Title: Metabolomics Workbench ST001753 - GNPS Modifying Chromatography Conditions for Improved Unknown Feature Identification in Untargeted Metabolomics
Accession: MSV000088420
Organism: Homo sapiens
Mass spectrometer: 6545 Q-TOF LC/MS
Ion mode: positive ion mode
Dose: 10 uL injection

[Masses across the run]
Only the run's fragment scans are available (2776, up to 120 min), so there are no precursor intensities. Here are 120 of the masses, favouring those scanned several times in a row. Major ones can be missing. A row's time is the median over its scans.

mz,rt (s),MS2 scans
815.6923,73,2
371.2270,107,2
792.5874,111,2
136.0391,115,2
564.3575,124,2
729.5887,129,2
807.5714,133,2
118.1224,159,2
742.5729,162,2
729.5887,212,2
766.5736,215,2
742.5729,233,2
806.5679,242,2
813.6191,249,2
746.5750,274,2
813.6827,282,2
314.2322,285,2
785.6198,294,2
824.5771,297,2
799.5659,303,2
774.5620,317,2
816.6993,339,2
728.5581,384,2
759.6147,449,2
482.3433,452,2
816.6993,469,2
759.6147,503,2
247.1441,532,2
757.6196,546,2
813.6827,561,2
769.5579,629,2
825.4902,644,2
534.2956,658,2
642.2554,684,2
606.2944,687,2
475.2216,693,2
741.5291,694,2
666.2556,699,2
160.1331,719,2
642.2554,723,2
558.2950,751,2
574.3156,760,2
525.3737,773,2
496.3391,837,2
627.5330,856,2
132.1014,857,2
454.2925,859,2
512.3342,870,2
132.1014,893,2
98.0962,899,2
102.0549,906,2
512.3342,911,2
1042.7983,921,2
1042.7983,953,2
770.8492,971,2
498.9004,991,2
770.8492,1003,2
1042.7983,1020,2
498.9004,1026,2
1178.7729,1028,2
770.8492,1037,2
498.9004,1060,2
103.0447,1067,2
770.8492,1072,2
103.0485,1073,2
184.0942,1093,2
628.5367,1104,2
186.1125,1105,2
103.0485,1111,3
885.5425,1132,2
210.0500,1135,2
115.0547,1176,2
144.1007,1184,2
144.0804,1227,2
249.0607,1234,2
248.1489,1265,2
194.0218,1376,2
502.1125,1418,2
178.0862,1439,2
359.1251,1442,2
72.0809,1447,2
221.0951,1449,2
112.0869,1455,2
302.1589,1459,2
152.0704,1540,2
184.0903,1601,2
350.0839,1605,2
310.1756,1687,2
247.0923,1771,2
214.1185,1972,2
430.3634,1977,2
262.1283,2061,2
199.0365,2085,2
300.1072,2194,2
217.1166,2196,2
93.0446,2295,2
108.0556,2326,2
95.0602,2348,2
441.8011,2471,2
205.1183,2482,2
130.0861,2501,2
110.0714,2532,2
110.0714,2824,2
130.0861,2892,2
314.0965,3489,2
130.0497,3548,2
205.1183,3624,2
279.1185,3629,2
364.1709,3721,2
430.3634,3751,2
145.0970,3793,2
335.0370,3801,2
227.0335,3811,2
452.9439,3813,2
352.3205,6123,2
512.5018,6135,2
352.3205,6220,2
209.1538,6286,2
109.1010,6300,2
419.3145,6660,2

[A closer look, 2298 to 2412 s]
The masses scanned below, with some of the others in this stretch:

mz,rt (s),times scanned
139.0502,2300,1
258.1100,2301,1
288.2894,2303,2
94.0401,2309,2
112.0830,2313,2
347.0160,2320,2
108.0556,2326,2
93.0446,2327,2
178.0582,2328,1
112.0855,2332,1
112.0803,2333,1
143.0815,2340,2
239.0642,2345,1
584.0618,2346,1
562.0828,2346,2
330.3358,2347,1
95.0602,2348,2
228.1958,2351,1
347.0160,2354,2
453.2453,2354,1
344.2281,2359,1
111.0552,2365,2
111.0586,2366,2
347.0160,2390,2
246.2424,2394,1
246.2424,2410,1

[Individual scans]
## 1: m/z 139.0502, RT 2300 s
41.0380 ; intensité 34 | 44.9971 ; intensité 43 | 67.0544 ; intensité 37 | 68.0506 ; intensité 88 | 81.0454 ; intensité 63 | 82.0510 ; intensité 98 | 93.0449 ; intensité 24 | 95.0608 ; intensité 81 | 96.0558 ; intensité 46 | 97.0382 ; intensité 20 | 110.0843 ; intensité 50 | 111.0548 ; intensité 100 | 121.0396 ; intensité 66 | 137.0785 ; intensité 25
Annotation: Ion C6H7N2O2+, likely [M+H]+ of C6H6N2O2; structure open.
Structure candidates for C6H6N2O2 [M+H]+, most likely first:
  5-methylpyrazine-2-carboxylic acid, Cc1cnc(C(=O)O)cn1: 11%
  5-aminonicotinic acid, Nc1cncc(C(=O)O)c1: 8%
  not listed: 81%
Fragment ions:
  121.0396 C6H5N2O+
  111.0548 C5H7N2O+
  95.0608 C5H7N2+
  93.0449 C5H5N2+
  81.0454 C4H5N2+
  67.0544 C5H7+
  44.9971 CHO2+
  41.0380 C3H5+

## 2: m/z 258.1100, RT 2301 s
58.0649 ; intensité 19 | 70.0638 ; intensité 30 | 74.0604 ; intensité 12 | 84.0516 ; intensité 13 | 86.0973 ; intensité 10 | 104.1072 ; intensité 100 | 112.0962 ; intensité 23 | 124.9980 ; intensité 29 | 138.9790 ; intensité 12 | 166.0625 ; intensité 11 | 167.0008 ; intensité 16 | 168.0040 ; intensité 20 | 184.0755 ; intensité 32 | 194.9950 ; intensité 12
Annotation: The ion is C8H21NO6P+.

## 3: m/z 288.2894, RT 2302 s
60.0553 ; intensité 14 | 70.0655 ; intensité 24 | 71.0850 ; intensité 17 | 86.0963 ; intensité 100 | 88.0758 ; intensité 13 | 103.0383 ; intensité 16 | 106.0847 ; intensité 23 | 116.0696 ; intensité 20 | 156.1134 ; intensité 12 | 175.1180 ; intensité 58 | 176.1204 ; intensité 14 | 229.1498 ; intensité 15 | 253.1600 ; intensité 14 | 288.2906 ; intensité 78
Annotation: The ion is C17H38NO2+.

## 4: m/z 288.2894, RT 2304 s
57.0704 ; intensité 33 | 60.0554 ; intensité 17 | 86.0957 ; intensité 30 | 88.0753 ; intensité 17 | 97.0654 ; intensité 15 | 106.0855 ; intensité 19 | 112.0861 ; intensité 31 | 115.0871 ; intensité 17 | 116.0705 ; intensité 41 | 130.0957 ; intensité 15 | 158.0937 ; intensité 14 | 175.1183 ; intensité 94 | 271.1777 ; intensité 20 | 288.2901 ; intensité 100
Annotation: Ion formula probably C17H38NO2+.

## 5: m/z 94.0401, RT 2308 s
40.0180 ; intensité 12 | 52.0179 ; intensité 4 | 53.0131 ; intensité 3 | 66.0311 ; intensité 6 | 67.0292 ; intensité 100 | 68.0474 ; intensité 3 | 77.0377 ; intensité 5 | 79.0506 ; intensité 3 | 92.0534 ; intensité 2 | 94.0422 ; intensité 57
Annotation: Ranked ion formulas (unconfirmed): C4H4N3+, score 0.84. The first would be C4H3N3 as [M+H]+. Assuming C4H4N3+: fragments: 67.0292 C3H3N2+, 52.0179 C3H2N+, 40.0180 C2H2N+. Precursor loses HCN to 67.0292.

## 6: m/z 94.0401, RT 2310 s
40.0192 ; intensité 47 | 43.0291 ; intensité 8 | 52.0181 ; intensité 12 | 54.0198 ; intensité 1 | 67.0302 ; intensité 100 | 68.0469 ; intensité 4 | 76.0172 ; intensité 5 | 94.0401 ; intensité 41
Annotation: Ion formula probably C4H4N3+. This spectrum alone may not be enough to confirm it.

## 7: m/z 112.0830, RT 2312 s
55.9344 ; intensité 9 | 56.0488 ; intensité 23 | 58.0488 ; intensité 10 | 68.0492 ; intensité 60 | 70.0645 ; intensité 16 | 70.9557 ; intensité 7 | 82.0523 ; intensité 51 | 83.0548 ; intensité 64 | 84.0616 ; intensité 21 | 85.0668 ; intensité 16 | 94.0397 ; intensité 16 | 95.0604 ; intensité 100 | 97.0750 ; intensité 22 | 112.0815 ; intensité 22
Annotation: No confident match or formula.

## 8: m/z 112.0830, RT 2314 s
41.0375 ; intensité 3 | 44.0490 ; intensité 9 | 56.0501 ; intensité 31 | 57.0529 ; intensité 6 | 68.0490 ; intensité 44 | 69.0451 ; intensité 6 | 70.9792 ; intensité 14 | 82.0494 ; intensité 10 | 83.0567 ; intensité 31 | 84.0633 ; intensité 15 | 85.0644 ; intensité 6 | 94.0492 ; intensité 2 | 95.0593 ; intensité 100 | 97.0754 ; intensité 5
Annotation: Low-mass fragments fit 44.0490 C2H6N+.

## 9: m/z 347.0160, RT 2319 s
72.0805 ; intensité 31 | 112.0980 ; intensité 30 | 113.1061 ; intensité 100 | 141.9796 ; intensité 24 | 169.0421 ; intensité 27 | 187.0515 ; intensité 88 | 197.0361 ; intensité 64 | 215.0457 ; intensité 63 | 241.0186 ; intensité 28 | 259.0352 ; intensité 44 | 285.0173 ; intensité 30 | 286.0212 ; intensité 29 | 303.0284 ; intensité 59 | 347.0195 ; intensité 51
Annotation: Low-mass fragments fit 72.0805 C4H10N+.

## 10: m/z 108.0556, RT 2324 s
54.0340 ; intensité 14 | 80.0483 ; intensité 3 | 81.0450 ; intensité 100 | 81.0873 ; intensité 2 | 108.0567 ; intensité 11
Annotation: Ion C5H6N3+, likely [M+H]+ of C5H5N3; structure open.
Fragment ions:
  108.0567 C5H6N3+ precursor
  81.0450 C4H5N2+
  54.0340 C3H4N+

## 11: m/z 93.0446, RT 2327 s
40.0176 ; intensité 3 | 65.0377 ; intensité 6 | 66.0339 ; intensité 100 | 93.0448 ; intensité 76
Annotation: Ion C5H5N2+, likely [M+H]+ of C5H4N2; structure open.
Fragment ions:
  93.0448 C5H5N2+ precursor
  66.0339 C4H4N+

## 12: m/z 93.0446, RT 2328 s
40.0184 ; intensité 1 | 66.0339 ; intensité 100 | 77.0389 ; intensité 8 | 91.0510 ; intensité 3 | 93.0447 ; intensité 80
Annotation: Ion C5H5N2+, likely [M+H]+ of C5H4N2; structure open.
Fragment ions:
  93.0447 C5H5N2+ precursor
  66.0339 C4H4N+

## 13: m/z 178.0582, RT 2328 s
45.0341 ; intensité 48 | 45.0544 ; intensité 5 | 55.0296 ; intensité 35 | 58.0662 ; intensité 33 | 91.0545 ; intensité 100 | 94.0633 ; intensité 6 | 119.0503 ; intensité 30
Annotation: The ion is C6H9N3NaO2+. This ion alone may not settle the call.

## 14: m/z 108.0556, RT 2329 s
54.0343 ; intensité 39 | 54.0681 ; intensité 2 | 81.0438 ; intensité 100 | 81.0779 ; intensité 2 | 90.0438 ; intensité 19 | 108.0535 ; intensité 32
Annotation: Ion C5H6N3+, likely [M+H]+ of C5H5N3; structure open. A better scan would help confirm this.
Fragment ions:
  81.0438 C4H5N2+
  54.0343 C3H4N+

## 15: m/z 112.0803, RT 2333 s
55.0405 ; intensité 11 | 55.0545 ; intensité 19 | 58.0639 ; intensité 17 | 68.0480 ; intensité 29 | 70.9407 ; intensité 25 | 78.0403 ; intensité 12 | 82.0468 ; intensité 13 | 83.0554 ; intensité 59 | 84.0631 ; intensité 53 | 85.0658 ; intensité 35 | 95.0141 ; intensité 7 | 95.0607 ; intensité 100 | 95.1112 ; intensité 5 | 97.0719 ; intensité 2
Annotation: No confident match or formula.

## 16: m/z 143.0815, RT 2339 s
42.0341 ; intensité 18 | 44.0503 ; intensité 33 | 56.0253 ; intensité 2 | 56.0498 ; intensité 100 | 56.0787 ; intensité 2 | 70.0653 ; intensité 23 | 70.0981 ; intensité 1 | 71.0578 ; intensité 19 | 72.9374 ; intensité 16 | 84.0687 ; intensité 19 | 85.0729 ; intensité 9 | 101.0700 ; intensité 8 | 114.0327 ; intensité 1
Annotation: Ion C6H11N2O2+, likely [M+H]+ of C6H10N2O2; structure open.
Structure candidates for C6H10N2O2 [M+H]+, most likely first:
  1,5,6,7,8,8a-hexahydro-[1,3]oxazolo[3,4-a]pyrazin-3-one, O=C1OCC2CNCCN12: 14%
  2-(3-methyl-2H-imidazol-1-yl)acetic acid, CN1C=CN(CC(=O)O)C1: 5%
  not listed: 81%
Fragment ions:
  101.0700 C4H9N2O+
  70.0653 C4H8N+
  56.0498 C3H6N+
  44.0503 C2H6N+
  42.0341 C2H4N+

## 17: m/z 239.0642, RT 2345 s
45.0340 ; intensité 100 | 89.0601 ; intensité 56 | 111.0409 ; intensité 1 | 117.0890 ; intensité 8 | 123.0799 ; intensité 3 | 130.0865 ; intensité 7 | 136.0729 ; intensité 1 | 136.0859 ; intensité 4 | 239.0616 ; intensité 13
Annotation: Ion formula probably C8H12N2NaO5+. This ion alone may not settle the call.
Fragment ions:
  239.0616 C8H12N2NaO5+ precursor
  130.0865 C6H12NO2+
  89.0601 C4H9O2+
  45.0340 C2H5O+

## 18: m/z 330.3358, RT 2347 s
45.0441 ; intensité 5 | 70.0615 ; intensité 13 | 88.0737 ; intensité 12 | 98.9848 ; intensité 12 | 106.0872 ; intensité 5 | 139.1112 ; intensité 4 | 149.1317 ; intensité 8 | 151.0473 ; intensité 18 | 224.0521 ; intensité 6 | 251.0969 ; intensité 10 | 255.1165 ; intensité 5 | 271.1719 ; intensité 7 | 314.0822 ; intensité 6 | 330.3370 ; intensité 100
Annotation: Ion formula probably C20H44NO2+.

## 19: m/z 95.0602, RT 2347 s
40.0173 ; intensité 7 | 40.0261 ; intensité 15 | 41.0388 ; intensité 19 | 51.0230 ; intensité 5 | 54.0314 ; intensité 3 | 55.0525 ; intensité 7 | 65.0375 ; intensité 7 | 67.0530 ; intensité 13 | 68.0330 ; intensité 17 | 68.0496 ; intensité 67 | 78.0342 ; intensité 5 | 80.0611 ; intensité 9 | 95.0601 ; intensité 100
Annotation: Ion C5H7N2+, likely [M+H]+ of C5H6N2; structure open. A better scan would help confirm this.
Fragment ions:
  95.0601 C5H7N2+ precursor
  78.0342 C5H4N+
  68.0496 C4H6N+
  51.0230 C4H3+
  41.0388 C3H5+
  40.0173 C2H2N+

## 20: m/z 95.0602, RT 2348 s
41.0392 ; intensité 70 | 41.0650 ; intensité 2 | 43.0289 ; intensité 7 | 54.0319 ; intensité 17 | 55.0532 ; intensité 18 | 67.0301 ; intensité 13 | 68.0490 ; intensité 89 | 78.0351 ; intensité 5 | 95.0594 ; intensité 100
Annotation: Ion C5H7N2+, likely [M+H]+ of C5H6N2; structure open.
Fragment ions:
  95.0594 C5H7N2+ precursor
  68.0490 C4H6N+
  55.0532 C4H7+
  41.0392 C3H5+

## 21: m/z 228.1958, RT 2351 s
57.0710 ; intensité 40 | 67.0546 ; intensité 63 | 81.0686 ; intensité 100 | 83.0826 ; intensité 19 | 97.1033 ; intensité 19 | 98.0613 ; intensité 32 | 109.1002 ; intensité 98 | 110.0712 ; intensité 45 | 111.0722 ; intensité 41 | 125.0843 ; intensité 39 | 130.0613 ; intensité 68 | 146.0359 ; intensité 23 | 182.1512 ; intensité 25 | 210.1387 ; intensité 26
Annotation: The ion is C13H26NO2+.

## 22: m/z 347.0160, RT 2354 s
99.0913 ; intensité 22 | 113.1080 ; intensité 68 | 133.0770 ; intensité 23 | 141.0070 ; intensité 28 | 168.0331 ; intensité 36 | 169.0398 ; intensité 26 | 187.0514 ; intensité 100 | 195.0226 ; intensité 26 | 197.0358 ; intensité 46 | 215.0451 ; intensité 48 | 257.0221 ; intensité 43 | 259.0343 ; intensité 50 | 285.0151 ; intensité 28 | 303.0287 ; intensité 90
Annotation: Low-mass fragments fit 99.0913 C5H11N2+.

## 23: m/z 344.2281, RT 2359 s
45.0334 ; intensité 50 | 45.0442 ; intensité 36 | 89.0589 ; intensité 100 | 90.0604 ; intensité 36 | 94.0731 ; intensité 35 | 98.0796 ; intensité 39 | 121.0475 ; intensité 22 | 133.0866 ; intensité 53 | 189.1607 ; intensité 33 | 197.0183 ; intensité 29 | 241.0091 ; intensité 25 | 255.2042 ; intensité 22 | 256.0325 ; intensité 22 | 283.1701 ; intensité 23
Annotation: Low-mass fragments fit 45.0334 C2H5O+.

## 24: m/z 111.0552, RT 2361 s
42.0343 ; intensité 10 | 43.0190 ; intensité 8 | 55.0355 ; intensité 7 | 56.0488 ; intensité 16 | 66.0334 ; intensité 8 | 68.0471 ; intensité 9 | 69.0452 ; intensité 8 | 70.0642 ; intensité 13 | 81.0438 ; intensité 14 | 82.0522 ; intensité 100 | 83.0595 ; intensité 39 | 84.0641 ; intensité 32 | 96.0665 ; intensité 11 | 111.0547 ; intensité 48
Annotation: Ion C5H7N2O+, likely [M+H]+ of C5H6N2O; structure open. Likely class: Azoles.
Structure candidates for C5H6N2O [M+H]+, most likely first:
  Imidazole-4-acetaldehyde, O=CCc1c[nH]cn1: 47%
  not listed: 53%
Fragment ions:
  111.0547 C5H7N2O+ precursor
  83.0595 C4H7N2+
  81.0438 C4H5N2+
  69.0452 C3H5N2+
  66.0334 C4H4N+
  56.0488 C3H6N+
  42.0343 C2H4N+

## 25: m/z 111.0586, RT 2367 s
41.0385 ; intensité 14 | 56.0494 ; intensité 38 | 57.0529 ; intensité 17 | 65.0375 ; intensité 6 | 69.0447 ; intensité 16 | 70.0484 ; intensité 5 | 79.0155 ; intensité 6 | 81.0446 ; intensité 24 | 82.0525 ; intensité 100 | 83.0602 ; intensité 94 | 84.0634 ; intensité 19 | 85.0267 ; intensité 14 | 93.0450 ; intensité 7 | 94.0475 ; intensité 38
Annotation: Unassigned.

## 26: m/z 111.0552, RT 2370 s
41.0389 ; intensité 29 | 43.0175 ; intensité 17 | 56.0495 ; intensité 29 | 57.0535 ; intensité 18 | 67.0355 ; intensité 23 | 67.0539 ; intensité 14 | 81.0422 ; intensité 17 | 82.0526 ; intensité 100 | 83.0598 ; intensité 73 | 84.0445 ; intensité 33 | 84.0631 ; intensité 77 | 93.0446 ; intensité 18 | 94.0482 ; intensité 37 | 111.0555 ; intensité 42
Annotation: Ion formula probably C5H7N2O+. This ion alone may not settle the call.
Fragment ions:
  111.0555 C5H7N2O+ precursor
  93.0446 C5H5N2+
  84.0445 C4H6NO+
  83.0598 C4H7N2+
  56.0495 C3H6N+
  43.0175 C2H3O+
  41.0389 C3H5+

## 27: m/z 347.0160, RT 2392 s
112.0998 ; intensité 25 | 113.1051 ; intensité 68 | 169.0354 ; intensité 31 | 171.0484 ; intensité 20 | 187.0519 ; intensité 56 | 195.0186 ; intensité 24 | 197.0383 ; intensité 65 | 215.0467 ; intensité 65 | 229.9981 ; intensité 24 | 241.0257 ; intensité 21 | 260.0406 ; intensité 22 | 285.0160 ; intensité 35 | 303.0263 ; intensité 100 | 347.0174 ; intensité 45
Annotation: Precursor loses CO2 to 303.0263.

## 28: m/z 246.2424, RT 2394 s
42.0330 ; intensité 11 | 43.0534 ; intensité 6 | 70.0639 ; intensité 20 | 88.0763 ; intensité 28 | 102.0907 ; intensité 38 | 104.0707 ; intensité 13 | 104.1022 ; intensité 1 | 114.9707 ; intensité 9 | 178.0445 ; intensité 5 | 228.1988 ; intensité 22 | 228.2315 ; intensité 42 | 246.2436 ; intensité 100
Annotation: The ion is C14H32NO2+.
Fragment ions:
  246.2436 C14H32NO2+ precursor
  228.2315 C14H30NO+
  43.0534 C3H7+

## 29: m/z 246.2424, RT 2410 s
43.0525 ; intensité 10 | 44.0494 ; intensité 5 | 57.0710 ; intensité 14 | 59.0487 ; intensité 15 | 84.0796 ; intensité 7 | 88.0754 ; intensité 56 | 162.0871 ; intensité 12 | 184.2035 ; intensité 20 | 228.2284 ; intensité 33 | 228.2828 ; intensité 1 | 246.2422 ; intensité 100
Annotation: The ion is C14H32NO2+.

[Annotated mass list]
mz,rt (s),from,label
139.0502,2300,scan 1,probably C6H6N2O2 [M+H]+
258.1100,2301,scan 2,probably C8H21NO6P+
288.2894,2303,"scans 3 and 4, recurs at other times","probably C17H38NO2+ (perhaps background, or a peak's tail)"
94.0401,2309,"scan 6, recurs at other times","tentatively C4H4N3+ (perhaps background, or a peak's tail)"
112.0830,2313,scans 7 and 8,unknown
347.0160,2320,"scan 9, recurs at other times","unknown (perhaps background, or a peak's tail)"
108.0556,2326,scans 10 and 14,probably C5H5N3 [M+H]+
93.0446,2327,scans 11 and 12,probably C5H4N2 [M+H]+
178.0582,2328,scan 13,probably C6H9N3NaO2+
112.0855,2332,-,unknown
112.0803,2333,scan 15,unknown
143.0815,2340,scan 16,probably C6H10N2O2 [M+H]+
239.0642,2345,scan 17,tentatively C8H12N2NaO5+
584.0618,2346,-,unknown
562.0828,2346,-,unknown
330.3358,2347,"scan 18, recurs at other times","tentatively C20H44NO2+ (perhaps background, or a peak's tail)"
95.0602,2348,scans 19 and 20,probably C5H6N2 [M+H]+
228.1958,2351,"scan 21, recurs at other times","probably C13H26NO2+ (perhaps background, or a peak's tail)"
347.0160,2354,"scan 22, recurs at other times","unknown (perhaps background, or a peak's tail)"
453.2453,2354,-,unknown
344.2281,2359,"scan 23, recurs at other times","unknown (perhaps background, or a peak's tail)"
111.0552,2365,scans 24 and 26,probably C5H6N2O [M+H]+
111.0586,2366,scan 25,unknown
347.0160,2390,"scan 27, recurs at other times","unknown (perhaps background, or a peak's tail)"
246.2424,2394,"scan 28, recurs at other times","C14H32NO2+ (perhaps background, or a peak's tail)"
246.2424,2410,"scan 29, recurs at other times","probably C14H32NO2+ (perhaps background, or a peak's tail)"